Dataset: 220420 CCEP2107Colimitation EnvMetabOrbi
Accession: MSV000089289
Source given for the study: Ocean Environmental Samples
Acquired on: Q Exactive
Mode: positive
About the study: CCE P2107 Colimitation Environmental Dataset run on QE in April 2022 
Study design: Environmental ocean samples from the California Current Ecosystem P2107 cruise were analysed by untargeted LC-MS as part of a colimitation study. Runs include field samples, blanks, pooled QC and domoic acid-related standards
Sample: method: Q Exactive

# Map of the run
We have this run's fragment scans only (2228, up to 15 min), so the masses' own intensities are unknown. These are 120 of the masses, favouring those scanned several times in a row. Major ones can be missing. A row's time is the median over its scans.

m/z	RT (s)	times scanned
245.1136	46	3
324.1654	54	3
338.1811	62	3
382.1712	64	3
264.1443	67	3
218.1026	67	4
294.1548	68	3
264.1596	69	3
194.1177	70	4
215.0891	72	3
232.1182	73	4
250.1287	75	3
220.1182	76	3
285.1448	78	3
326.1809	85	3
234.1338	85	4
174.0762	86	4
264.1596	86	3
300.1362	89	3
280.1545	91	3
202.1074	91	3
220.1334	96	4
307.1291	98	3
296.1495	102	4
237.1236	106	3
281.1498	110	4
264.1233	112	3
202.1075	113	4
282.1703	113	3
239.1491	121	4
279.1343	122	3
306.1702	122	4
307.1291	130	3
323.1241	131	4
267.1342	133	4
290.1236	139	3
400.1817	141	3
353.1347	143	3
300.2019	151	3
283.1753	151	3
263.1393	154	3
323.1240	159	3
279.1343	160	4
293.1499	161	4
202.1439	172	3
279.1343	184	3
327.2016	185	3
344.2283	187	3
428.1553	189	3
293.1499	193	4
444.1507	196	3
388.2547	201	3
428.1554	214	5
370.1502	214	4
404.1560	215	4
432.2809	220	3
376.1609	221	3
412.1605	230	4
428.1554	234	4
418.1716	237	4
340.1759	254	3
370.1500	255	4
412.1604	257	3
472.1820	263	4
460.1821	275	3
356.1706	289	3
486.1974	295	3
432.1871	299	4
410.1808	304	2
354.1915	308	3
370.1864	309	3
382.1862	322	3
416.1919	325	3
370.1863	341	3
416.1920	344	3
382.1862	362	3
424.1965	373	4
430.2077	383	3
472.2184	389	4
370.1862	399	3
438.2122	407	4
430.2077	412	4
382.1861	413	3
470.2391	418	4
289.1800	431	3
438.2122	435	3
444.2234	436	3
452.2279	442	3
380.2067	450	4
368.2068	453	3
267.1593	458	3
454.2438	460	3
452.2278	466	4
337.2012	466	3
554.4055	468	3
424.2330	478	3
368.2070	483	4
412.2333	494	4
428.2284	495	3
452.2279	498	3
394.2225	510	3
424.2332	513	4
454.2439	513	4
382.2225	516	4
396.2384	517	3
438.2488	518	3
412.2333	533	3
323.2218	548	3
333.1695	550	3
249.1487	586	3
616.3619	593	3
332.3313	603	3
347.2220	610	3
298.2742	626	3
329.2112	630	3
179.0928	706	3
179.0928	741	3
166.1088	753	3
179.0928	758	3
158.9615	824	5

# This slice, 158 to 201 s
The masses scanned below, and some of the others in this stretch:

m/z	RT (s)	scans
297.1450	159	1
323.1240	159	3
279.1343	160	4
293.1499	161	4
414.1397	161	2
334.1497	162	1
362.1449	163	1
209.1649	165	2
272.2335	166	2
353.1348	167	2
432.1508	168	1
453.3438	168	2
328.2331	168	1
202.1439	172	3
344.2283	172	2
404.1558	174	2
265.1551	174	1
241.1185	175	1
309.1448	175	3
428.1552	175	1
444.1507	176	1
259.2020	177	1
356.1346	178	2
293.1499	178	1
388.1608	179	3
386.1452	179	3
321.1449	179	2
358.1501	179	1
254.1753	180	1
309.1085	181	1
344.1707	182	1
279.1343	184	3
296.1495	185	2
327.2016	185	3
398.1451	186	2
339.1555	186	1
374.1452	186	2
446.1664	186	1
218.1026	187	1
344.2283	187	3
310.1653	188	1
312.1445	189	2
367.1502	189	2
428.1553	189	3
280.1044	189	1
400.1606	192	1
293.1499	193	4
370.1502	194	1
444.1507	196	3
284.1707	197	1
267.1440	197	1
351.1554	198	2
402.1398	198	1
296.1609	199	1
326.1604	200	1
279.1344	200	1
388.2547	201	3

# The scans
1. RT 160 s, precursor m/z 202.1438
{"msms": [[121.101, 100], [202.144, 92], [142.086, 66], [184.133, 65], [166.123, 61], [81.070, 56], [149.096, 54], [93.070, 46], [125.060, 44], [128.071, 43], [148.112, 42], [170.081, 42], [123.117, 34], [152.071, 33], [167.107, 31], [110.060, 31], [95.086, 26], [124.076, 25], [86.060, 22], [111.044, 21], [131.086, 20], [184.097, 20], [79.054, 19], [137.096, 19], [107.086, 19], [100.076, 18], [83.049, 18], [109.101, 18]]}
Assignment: Ion C10H20NO3+, likely [M+H]+ of C10H19NO3; structure open. Estimated probability 0.89.
Assigned peaks: 79.054: C6H7+; 81.070: C6H9+; 83.049: C5H7O+; 86.060: C4H8NO+; 93.070: C7H9+; 95.086: C7H11+; 100.076: C5H10NO+; 107.086: C8H11+; 109.101: C8H13+; 110.060: C6H8NO+; 111.044: C6H7O2+; 121.101: C9H13+; 123.117: C9H15+; 124.076: C7H10NO+; 125.060: C7H9O2+; 128.071: C6H10NO2+; 131.086: C10H11+; 137.096: C9H13O+; 142.086: C7H12NO2+; 148.112: C10H14N+; 149.096: C10H13O+; 166.123: C10H16NO+; 167.107: C10H15O2+; 184.133: C10H18NO2+; 202.144: precursor

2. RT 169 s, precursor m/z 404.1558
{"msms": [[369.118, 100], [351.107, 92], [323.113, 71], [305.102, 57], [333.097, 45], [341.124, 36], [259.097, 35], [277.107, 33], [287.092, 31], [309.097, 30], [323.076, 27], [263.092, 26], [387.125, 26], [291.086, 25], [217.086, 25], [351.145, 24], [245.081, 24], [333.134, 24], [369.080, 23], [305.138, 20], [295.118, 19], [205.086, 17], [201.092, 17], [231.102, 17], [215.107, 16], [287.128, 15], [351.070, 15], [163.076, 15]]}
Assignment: Ion C17H26NO10+, likely [M+NH4]+ of C17H22O10; structure open. Estimated probability 0.98.
Assigned peaks: 163.076: C10H11O2+; 201.092: C13H13O2+; 205.086: C12H13O3+; 215.107: C14H15O2+; 217.086: C13H13O3+; 231.102: C14H15O3+; 245.081: C14H13O4+; 259.097: C15H15O4+; 263.092: C14H15O5+; 277.107: C15H17O5+; 287.092: C16H15O5+; 291.086: C15H15O6+; 295.118: C15H19O6+; 305.102: C16H17O6+; 309.097: C15H17O7+; 323.076: C15H15O8+; 323.113: C16H19O7+; 333.097: C17H17O7+; 341.124: C16H21O8+; 351.107: C17H19O8+; 369.118: C17H21O9+

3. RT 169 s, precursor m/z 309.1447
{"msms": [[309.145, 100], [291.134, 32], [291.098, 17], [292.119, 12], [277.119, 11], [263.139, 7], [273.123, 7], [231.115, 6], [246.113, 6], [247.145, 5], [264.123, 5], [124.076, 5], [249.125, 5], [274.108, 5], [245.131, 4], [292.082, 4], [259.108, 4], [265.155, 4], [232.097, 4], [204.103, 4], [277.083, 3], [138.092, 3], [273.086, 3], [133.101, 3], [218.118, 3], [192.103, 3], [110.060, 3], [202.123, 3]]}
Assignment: The ion is C15H21N2O5+. Estimated probability 1.00.
Assigned peaks: 110.060: C6H8NO+; 124.076: C7H10NO+; 133.101: C10H13+; 138.092: C8H12NO+; 192.103: C11H14NO2+; 202.123: C13H16NO+; 204.103: C12H14NO2+; 218.118: C13H16NO2+; 232.097: C13H14NO3+; 246.113: C14H16NO3+; 247.145: C14H19N2O2+; 259.108: C14H15N2O3+; 263.139: C14H19N2O3+; 264.123: C14H18NO4+; 265.155: C14H21N2O3+; 273.123: C15H17N2O3+; 274.108: C15H16NO4+; 277.119: C14H17N2O4+; 291.134: C15H19N2O4+; 292.119: C15H18NO5+; 309.145: precursor

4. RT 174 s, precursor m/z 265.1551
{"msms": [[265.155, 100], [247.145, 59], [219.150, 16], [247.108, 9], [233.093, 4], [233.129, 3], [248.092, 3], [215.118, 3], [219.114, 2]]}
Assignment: The ion is C14H21N2O3+. Estimated probability 1.00.
Assigned peaks: 215.118: C13H15N2O+; 219.114: C12H15N2O2+; 219.150: C13H19N2O+; 233.129: C13H17N2O2+; 247.145: C14H19N2O2+; 265.155: precursor

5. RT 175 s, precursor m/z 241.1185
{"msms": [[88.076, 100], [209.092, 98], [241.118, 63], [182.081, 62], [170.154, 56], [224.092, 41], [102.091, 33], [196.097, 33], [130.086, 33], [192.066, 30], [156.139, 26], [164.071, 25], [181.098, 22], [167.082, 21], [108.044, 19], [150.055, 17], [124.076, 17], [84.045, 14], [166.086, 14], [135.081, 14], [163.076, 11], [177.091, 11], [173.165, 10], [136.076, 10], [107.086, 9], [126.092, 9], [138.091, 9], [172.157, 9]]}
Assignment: The ion is C11H17N2O4+. Estimated probability 0.99.
Assigned peaks: 84.045: C4H6NO+; 88.076: C4H10NO+; 102.091: C5H12NO+; 107.086: C8H11+; 108.044: C6H6NO+; 124.076: C7H10NO+; 126.092: C7H12NO+; 130.086: C6H12NO2+; 135.081: C9H11O+; 136.076: C8H10NO+; 138.091: C8H12NO+; 150.055: C8H8NO2+; 163.076: C10H11O2+; 164.071: C9H10NO2+; 166.086: C9H12NO2+; 167.082: C8H11N2O2+; 181.098: C9H13N2O2+; 182.081: C9H12NO3+; 192.066: C10H10NO3+; 196.097: C10H14NO3+; 209.092: C10H13N2O3+; 224.092: C11H14NO4+; 241.118: precursor

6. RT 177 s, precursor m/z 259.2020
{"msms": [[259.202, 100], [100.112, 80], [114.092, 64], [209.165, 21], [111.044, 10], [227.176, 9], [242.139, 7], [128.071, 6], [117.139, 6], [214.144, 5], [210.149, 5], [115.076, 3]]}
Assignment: Ion C13H27N2O3+, likely [M+H]+ of C13H26N2O3; structure open. Estimated probability 0.97. Likely class: Fatty Acyls.
Assigned peaks: 100.112: C6H14N+; 111.044: C6H7O2+; 114.092: C6H12NO+; 115.076: C6H11O2+; 117.139: C6H17N2+; 128.071: C6H10NO2+; 209.165: C12H21N2O+; 210.149: C12H20NO2+; 214.144: C11H20NO3+; 227.176: C12H23N2O2+; 259.202: precursor

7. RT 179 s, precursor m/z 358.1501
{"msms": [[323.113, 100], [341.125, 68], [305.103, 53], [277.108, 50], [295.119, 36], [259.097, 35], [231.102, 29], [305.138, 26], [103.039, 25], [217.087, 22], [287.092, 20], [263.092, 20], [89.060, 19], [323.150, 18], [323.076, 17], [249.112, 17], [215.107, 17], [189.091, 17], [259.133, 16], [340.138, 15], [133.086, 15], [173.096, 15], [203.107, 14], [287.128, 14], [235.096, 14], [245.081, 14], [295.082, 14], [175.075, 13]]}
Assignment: Ion C16H24NO8+, likely [M+NH4]+ of C16H20O8; structure open. Estimated probability 0.98.
Assigned peaks: 89.060: C4H9O2+; 103.039: C4H7O3+; 133.086: C6H13O3+; 173.096: C12H13O+; 175.075: C11H11O2+; 189.091: C12H13O2+; 203.107: C13H15O2+; 215.107: C14H15O2+; 217.087: C13H13O3+; 231.102: C14H15O3+; 235.096: C13H15O4+; 245.081: C14H13O4+; 249.112: C14H17O4+; 259.097: C15H15O4+; 263.092: C14H15O5+; 277.108: C15H17O5+; 287.092: C16H15O5+; 295.082: C14H15O7+; 295.119: C15H19O6+; 305.103: C16H17O6+; 323.113: C16H19O7+

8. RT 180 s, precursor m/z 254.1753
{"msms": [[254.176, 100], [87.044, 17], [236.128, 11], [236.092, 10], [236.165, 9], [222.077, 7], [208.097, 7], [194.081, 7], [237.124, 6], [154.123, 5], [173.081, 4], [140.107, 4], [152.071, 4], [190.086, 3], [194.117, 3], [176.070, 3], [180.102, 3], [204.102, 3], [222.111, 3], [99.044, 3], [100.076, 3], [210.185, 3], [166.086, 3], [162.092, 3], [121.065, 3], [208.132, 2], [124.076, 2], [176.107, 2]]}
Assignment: The ion is C14H24NO3+. Estimated probability 0.97.
Assigned peaks: 87.044: C4H7O2+; 99.044: C5H7O2+; 100.076: C5H10NO+; 121.065: C8H9O+; 124.076: C7H10NO+; 140.107: C8H14NO+; 152.071: C8H10NO2+; 154.123: C9H16NO+; 166.086: C9H12NO2+; 176.107: C11H14NO+; 180.102: C10H14NO2+; 194.117: C11H16NO2+; 210.185: C13H24NO+; 236.165: C14H22NO2+; 254.176: precursor

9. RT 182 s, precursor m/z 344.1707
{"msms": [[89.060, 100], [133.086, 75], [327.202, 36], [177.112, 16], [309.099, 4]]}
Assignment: Ion C16H26NO7+, likely [M+NH4]+ of C16H22O7; structure open. Estimated probability 0.91.
Assigned peaks: 89.060: C4H9O2+; 133.086: C6H13O3+; 177.112: C8H17O4+

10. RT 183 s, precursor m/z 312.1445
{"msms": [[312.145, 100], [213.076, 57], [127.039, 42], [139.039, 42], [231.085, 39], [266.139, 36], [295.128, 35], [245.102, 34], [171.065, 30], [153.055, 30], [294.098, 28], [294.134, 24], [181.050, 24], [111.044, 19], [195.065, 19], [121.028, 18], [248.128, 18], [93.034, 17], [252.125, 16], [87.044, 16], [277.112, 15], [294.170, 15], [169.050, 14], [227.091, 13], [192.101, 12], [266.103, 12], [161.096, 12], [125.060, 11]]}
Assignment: Ion C15H22NO6+, likely [M+H]+ of C15H21NO6; structure open. Estimated probability 0.85.
Assigned peaks: 87.044: C4H7O2+; 93.034: C6H5O+; 111.044: C6H7O2+; 121.028: C7H5O2+; 125.060: C7H9O2+; 127.039: C6H7O3+; 139.039: C7H7O3+; 153.055: C8H9O3+; 161.096: C11H13O+; 169.050: C8H9O4+; 171.065: C8H11O4+; 181.050: C9H9O4+; 192.101: C11H14NO2+; 195.065: C10H11O4+; 213.076: C10H13O5+; 227.091: C11H15O5+; 245.102: C11H17O6+; 248.128: C14H18NO3+; 266.103: C13H16NO5+; 266.139: C14H20NO4+; 294.134: C15H20NO5+; 312.145: precursor

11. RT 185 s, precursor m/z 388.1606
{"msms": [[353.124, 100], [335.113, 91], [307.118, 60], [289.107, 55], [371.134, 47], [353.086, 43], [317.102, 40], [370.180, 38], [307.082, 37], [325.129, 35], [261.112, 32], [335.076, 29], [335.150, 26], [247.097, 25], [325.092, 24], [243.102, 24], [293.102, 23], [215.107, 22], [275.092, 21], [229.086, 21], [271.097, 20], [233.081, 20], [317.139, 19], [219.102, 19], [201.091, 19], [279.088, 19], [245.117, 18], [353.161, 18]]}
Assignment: Ion C17H26NO9+, likely [M+NH4]+ of C17H22O9; structure open. Estimated probability 0.97.
Assigned peaks: 201.091: C13H13O2+; 215.107: C14H15O2+; 219.102: C13H15O3+; 229.086: C14H13O3+; 243.102: C15H15O3+; 245.117: C15H17O3+; 247.097: C14H15O4+; 261.112: C15H17O4+; 271.097: C16H15O4+; 275.092: C15H15O5+; 289.107: C16H17O5+; 293.102: C15H17O6+; 307.082: C15H15O7+; 307.118: C16H19O6+; 317.102: C17H17O6+; 325.092: C15H17O8+; 325.129: C16H21O7+; 335.113: C17H19O7+; 353.124: C17H21O8+; 371.134: C17H23O9+

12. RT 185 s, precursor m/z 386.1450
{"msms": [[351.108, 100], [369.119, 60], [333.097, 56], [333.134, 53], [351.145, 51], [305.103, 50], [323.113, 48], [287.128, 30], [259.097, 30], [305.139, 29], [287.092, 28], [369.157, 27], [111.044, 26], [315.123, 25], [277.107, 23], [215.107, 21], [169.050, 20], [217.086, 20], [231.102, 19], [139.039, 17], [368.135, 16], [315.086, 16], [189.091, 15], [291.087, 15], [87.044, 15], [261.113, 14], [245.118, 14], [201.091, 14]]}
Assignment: The ion is C17H24NO9+. Estimated probability 1.00.
Assigned peaks: 87.044: C4H7O2+; 111.044: C6H7O2+; 139.039: C7H7O3+; 169.050: C8H9O4+; 189.091: C12H13O2+; 201.091: C13H13O2+; 215.107: C14H15O2+; 217.086: C13H13O3+; 231.102: C14H15O3+; 245.118: C15H17O3+; 259.097: C15H15O4+; 261.113: C15H17O4+; 277.107: C15H17O5+; 287.092: C16H15O5+; 291.087: C15H15O6+; 305.103: C16H17O6+; 315.086: C17H15O6+; 323.113: C16H19O7+; 333.097: C17H17O7+; 351.108: C17H19O8+; 368.135: C17H22NO8+; 369.119: C17H21O9+

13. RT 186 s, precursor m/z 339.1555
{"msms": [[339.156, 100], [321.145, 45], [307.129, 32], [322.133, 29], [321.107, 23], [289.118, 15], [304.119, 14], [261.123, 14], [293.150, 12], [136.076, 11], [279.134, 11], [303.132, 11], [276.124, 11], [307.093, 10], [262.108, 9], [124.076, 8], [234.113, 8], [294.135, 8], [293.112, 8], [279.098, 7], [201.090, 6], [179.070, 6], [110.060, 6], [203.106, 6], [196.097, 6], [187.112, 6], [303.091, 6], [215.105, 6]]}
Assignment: The ion is C16H23N2O6+. Estimated probability 0.98.
Assigned peaks: 110.060: C6H8NO+; 124.076: C7H10NO+; 136.076: C8H10NO+; 179.070: C10H11O3+; 187.112: C13H15O+; 196.097: C10H14NO3+; 203.106: C13H15O2+; 234.113: C13H16NO3+; 261.123: C14H17N2O3+; 262.108: C14H16NO4+; 276.124: C15H18NO4+; 279.098: C13H15N2O5+; 279.134: C14H19N2O4+; 289.118: C15H17N2O4+; 293.150: C15H21N2O4+; 294.135: C15H20NO5+; 307.129: C15H19N2O5+; 321.145: C16H21N2O5+; 339.156: precursor

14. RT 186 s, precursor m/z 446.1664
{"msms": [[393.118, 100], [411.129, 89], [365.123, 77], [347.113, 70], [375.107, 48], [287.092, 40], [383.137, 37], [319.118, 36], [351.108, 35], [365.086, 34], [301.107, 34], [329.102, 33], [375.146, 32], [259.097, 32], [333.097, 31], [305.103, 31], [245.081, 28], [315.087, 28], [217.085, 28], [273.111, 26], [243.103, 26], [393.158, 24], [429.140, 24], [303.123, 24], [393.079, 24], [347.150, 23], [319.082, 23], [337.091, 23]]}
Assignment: Ion C19H28NO11+, likely [M+NH4]+ of C19H24O11; structure open. Estimated probability 0.96.
Assigned peaks: 217.085: C13H13O3+; 243.103: C15H15O3+; 245.081: C14H13O4+; 287.092: C16H15O5+; 301.107: C17H17O5+; 303.123: C17H19O5+; 305.103: C16H17O6+; 315.087: C17H15O6+; 319.082: C16H15O7+; 319.118: C17H19O6+; 329.102: C18H17O6+; 333.097: C17H17O7+; 337.091: C16H17O8+; 347.113: C18H19O7+; 351.108: C17H19O8+; 365.086: C17H17O9+; 365.123: C18H21O8+; 375.107: C19H19O8+; 393.118: C19H21O9+; 411.129: C19H23O10+; 429.140: C19H25O11+

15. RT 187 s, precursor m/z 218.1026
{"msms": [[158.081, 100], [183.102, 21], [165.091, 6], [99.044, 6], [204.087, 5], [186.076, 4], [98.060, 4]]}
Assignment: The ion is C9H16NO5+. Estimated probability 1.00. Likely class: Carboxylic acids and derivatives.
Assigned peaks: 98.060: C5H8NO+; 99.044: C5H7O2+; 158.081: C7H12NO3+; 186.076: C8H12NO4+; 204.087: C8H14NO5+

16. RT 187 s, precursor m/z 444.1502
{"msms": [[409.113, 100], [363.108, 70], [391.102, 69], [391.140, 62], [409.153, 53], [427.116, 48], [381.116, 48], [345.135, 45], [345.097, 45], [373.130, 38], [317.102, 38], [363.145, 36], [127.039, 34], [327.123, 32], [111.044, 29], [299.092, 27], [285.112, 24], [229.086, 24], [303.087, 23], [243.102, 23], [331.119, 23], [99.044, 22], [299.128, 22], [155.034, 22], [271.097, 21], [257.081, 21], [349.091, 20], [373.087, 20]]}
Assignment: Ion C19H26NO11+, likely [M+NH4]+ of C19H22O11; structure open. Estimated probability 0.98.
Assigned peaks: 99.044: C5H7O2+; 111.044: C6H7O2+; 127.039: C6H7O3+; 155.034: C7H7O4+; 229.086: C14H13O3+; 243.102: C15H15O3+; 271.097: C16H15O4+; 285.112: C17H17O4+; 299.092: C17H15O5+; 299.128: C18H19O4+; 303.087: C16H15O6+; 317.102: C17H17O6+; 331.119: C18H19O6+; 345.097: C18H17O7+; 363.108: C18H19O8+; 391.102: C19H19O9+; 409.113: C19H21O10+

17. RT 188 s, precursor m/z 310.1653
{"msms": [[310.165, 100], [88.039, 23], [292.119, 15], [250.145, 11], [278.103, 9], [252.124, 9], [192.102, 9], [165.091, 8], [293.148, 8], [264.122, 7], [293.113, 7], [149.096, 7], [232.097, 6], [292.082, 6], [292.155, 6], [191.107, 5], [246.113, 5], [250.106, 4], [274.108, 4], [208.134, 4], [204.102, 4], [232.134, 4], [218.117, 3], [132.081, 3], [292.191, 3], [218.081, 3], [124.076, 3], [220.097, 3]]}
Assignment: The ion is C16H24NO5+. Estimated probability 1.00.
Assigned peaks: 88.039: C3H6NO2+; 124.076: C7H10NO+; 132.081: C9H10N+; 149.096: C10H13O+; 165.091: C10H13O2+; 191.107: C12H15O2+; 192.102: C11H14NO2+; 204.102: C12H14NO2+; 208.134: C12H18NO2+; 218.117: C13H16NO2+; 220.097: C12H14NO3+; 232.097: C13H14NO3+; 232.134: C14H18NO2+; 246.113: C14H16NO3+; 250.145: C14H20NO3+; 252.124: C13H18NO4+; 264.122: C14H18NO4+; 292.155: C16H22NO4+; 310.165: precursor

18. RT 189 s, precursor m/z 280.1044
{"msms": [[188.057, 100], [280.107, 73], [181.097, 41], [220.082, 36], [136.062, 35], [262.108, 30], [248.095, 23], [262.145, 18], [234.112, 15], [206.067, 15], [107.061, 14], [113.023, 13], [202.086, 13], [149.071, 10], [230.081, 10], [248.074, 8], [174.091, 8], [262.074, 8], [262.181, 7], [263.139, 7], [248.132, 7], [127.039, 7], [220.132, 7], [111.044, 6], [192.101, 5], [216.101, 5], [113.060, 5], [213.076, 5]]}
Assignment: Ion C11H14N5O4+, likely [M+H]+ of C11H13N5O4; structure open. Estimated probability 0.91. Likely class: Carboxylic acids and derivatives.
Candidates for C11H13N5O4 [M+H]+, with the chance of each: COC(=O)CC(Nc1ncnc2nc[nH]c12)C(=O)OC (in silico): 0.17; not listed: 0.83
Assigned peaks: 107.061: C6H7N2+; 111.044: C6H7O2+; 113.023: C5H5O3+; 113.060: C6H9O2+; 127.039: C6H7O3+; 136.062: C5H6N5+; 149.071: C8H9N2O+; 181.097: C9H13N2O2+; 188.057: C8H6N5O+; 206.067: C8H8N5O2+; 280.107: precursor

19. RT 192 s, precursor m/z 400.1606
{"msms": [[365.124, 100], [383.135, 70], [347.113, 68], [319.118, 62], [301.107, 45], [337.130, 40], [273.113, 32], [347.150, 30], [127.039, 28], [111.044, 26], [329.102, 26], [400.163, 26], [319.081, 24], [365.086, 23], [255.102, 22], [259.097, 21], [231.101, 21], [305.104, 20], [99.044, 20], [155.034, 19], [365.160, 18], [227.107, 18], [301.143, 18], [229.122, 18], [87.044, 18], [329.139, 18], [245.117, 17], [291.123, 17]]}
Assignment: Ion C18H26NO9+, likely [M+NH4]+ of C18H22O9; structure open. Estimated probability 0.98.
Assigned peaks: 87.044: C4H7O2+; 99.044: C5H7O2+; 111.044: C6H7O2+; 127.039: C6H7O3+; 155.034: C7H7O4+; 227.107: C15H15O2+; 229.122: C15H17O2+; 231.101: C14H15O3+; 245.117: C15H17O3+; 255.102: C16H15O3+; 259.097: C15H15O4+; 273.113: C16H17O4+; 291.123: C16H19O5+; 301.107: C17H17O5+; 319.081: C16H15O7+; 319.118: C17H19O6+; 329.102: C18H17O6+; 347.113: C18H19O7+; 365.124: C18H21O8+; 400.163: precursor

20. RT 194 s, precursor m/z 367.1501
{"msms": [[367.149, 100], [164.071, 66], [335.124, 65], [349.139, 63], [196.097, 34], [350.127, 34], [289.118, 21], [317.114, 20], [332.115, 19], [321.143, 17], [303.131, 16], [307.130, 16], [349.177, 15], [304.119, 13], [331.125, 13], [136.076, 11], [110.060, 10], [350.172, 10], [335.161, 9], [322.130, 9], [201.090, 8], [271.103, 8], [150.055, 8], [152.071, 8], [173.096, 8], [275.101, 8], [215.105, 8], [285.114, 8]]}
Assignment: The ion is C17H23N2O7+. Estimated probability 0.97.
Assigned peaks: 110.060: C6H8NO+; 136.076: C8H10NO+; 150.055: C8H8NO2+; 152.071: C8H10NO2+; 164.071: C9H10NO2+; 173.096: C12H13O+; 196.097: C10H14NO3+; 201.090: C13H13O2+; 275.101: C11H17NO7+•; 289.118: C15H17N2O4+; 303.131: C13H21NO7+•; 304.119: C16H18NO5+; 307.130: C15H19N2O5+; 317.114: C16H17N2O5+; 335.124: C16H19N2O6+; 349.139: C17H21N2O6+; 367.149: precursor

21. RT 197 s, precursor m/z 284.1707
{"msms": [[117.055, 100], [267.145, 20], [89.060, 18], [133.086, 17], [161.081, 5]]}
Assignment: [M+NH4]+ of C11H22O7; best candidate, uncertain: COC(=O)COCCOCCOCCOCCO. Estimated probability 0.69. Likely class: Carboxylic acids and derivatives.
Candidates for C11H22O7 [M+NH4]+, with the chance of each: COC(=O)COCCOCCOCCOCCO: 0.69; not listed: 0.31
Assigned peaks: 89.060: C4H9O2+; 117.055: C5H9O3+; 133.086: C6H13O3+; 267.145: C11H23O7+

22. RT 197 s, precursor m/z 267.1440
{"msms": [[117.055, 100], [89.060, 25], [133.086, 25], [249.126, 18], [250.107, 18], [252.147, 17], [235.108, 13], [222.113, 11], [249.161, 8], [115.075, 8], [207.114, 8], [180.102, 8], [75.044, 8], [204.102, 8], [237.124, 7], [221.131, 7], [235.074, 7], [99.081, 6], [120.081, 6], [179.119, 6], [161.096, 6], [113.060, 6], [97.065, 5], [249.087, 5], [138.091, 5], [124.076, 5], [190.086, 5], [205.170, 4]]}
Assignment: Comes out with scan 21, and together they fit one molecule, C11H22O7, as [M+NH4]+ there and [M+H]+ here. The ion is then C11H23O7+.
Candidates for C11H22O7 [M+H]+, with the chance of each: COC(=O)COCCOCCOCCOCCO: 0.22; not listed: 0.78
Assigned peaks: 75.044: C3H7O2+; 89.060: C4H9O2+; 97.065: C6H9O+; 99.081: C6H11O+; 113.060: C6H9O2+; 115.075: C6H11O2+; 117.055: C5H9O3+; 133.086: C6H13O3+

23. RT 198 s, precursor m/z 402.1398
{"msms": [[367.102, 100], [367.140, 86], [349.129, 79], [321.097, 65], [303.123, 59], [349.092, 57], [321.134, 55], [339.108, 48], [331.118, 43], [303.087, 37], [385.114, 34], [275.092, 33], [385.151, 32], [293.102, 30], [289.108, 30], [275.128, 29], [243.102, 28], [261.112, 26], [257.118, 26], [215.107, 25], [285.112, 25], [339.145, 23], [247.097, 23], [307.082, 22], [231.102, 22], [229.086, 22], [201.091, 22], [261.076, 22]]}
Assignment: Ion C17H24NO10+, likely [M+NH4]+ of C17H20O10; structure open. Estimated probability 0.94.
Assigned peaks: 201.091: C13H13O2+; 215.107: C14H15O2+; 229.086: C14H13O3+; 231.102: C14H15O3+; 243.102: C15H15O3+; 247.097: C14H15O4+; 257.118: C16H17O3+; 261.076: C14H13O5+; 261.112: C15H17O4+; 275.092: C15H15O5+; 275.128: C16H19O4+; 289.108: C16H17O5+; 293.102: C15H17O6+; 303.087: C16H15O6+; 307.082: C15H15O7+; 321.097: C16H17O7+; 339.108: C16H19O8+; 349.092: C17H17O8+; 367.102: C17H19O9+; 385.114: C17H21O10+

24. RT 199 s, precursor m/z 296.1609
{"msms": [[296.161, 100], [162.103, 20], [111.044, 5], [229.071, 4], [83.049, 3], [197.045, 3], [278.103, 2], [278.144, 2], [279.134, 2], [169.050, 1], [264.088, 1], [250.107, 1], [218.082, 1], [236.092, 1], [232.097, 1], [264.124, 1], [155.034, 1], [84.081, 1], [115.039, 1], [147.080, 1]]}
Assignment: Ion formula probably C14H22N3O4+. This ion alone may not settle the call. Estimated probability 0.61.
Assigned peaks: 83.049: C5H7O+; 84.081: C5H10N+; 111.044: C6H7O2+; 115.039: C5H7O3+; 155.034: C7H7O4+; 162.103: C9H12N3+; 169.050: C8H9O4+; 218.082: C12H12NO3+; 232.097: C13H14NO3+; 236.092: C12H14NO4+; 250.107: C13H16NO4+; 279.134: C14H19N2O4+; 296.161: precursor

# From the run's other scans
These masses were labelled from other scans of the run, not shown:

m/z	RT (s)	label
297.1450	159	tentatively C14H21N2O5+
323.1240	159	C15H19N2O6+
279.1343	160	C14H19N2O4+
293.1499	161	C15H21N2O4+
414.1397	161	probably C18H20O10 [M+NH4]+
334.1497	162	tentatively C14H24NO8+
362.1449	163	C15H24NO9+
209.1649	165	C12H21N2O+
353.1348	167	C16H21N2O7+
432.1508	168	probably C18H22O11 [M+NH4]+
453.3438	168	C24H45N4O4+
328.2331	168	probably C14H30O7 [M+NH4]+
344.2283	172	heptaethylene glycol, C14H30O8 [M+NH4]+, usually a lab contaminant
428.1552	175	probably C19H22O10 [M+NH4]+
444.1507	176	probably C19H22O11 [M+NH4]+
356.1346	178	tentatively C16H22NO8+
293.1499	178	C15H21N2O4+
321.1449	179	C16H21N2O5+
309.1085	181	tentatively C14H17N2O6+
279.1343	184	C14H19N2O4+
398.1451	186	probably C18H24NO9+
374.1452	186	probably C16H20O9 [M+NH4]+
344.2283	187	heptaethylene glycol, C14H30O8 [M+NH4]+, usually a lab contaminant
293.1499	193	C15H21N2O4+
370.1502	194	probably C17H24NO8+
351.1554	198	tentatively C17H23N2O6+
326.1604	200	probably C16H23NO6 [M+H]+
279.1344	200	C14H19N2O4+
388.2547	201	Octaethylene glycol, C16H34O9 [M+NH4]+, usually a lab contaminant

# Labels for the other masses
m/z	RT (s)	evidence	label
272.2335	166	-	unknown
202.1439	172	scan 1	probably C10H19NO3 [M+H]+
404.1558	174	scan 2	probably C17H22O10 [M+NH4]+
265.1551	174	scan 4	C14H21N2O3+
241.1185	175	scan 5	C11H17N2O4+
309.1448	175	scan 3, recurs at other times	C15H21N2O5+ (perhaps background, or a peak's tail)
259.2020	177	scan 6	probably C13H26N2O3 [M+H]+
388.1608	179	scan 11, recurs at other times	probably C17H22O9 [M+NH4]+ (perhaps background, or a peak's tail)
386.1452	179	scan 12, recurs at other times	C17H24NO9+ (perhaps background, or a peak's tail)
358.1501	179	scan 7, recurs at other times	probably C16H20O8 [M+NH4]+ (perhaps background, or a peak's tail)
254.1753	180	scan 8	C14H24NO3+
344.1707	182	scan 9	probably C16H22O7 [M+NH4]+
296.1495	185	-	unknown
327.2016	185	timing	probably [M+H]+ of the molecule that gives 344.2283 (heptaethylene glycol), usually a lab contaminant
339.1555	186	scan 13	C16H23N2O6+
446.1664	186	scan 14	probably C19H24O11 [M+NH4]+
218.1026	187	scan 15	C9H16NO5+
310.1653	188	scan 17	C16H24NO5+
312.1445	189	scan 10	probably C15H21NO6 [M+H]+
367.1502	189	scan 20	C17H23N2O7+
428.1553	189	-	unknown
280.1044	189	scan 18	probably C11H13N5O4 [M+H]+
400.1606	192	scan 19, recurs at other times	probably C18H22O9 [M+NH4]+ (perhaps background, or a peak's tail)
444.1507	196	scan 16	probably C19H22O11 [M+NH4]+
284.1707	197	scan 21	tentatively COC(=O)COCCOCCOCCOCCO, C11H22O7 [M+NH4]+, usually a lab contaminant
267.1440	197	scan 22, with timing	probably [M+H]+ of the molecule that gives 284.1707 (tentatively COC(=O)COCCOCCOCCOCCO), usually a lab contaminant
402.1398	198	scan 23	probably C17H20O10 [M+NH4]+
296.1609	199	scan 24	tentatively C14H22N3O4+

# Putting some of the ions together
- At 187 s, 2 masses probably come from one molecule, heptaethylene glycol (C14H30O8), usually a lab contaminant: 344.2283 [M+NH4]+ and 327.2016 [M+H]+.
- At 197 s, 2 masses probably come from one molecule, tentatively COC(=O)COCCOCCOCCOCCO (C11H22O7), usually a lab contaminant: 284.1707 [M+NH4]+ and 267.1440 [M+H]+.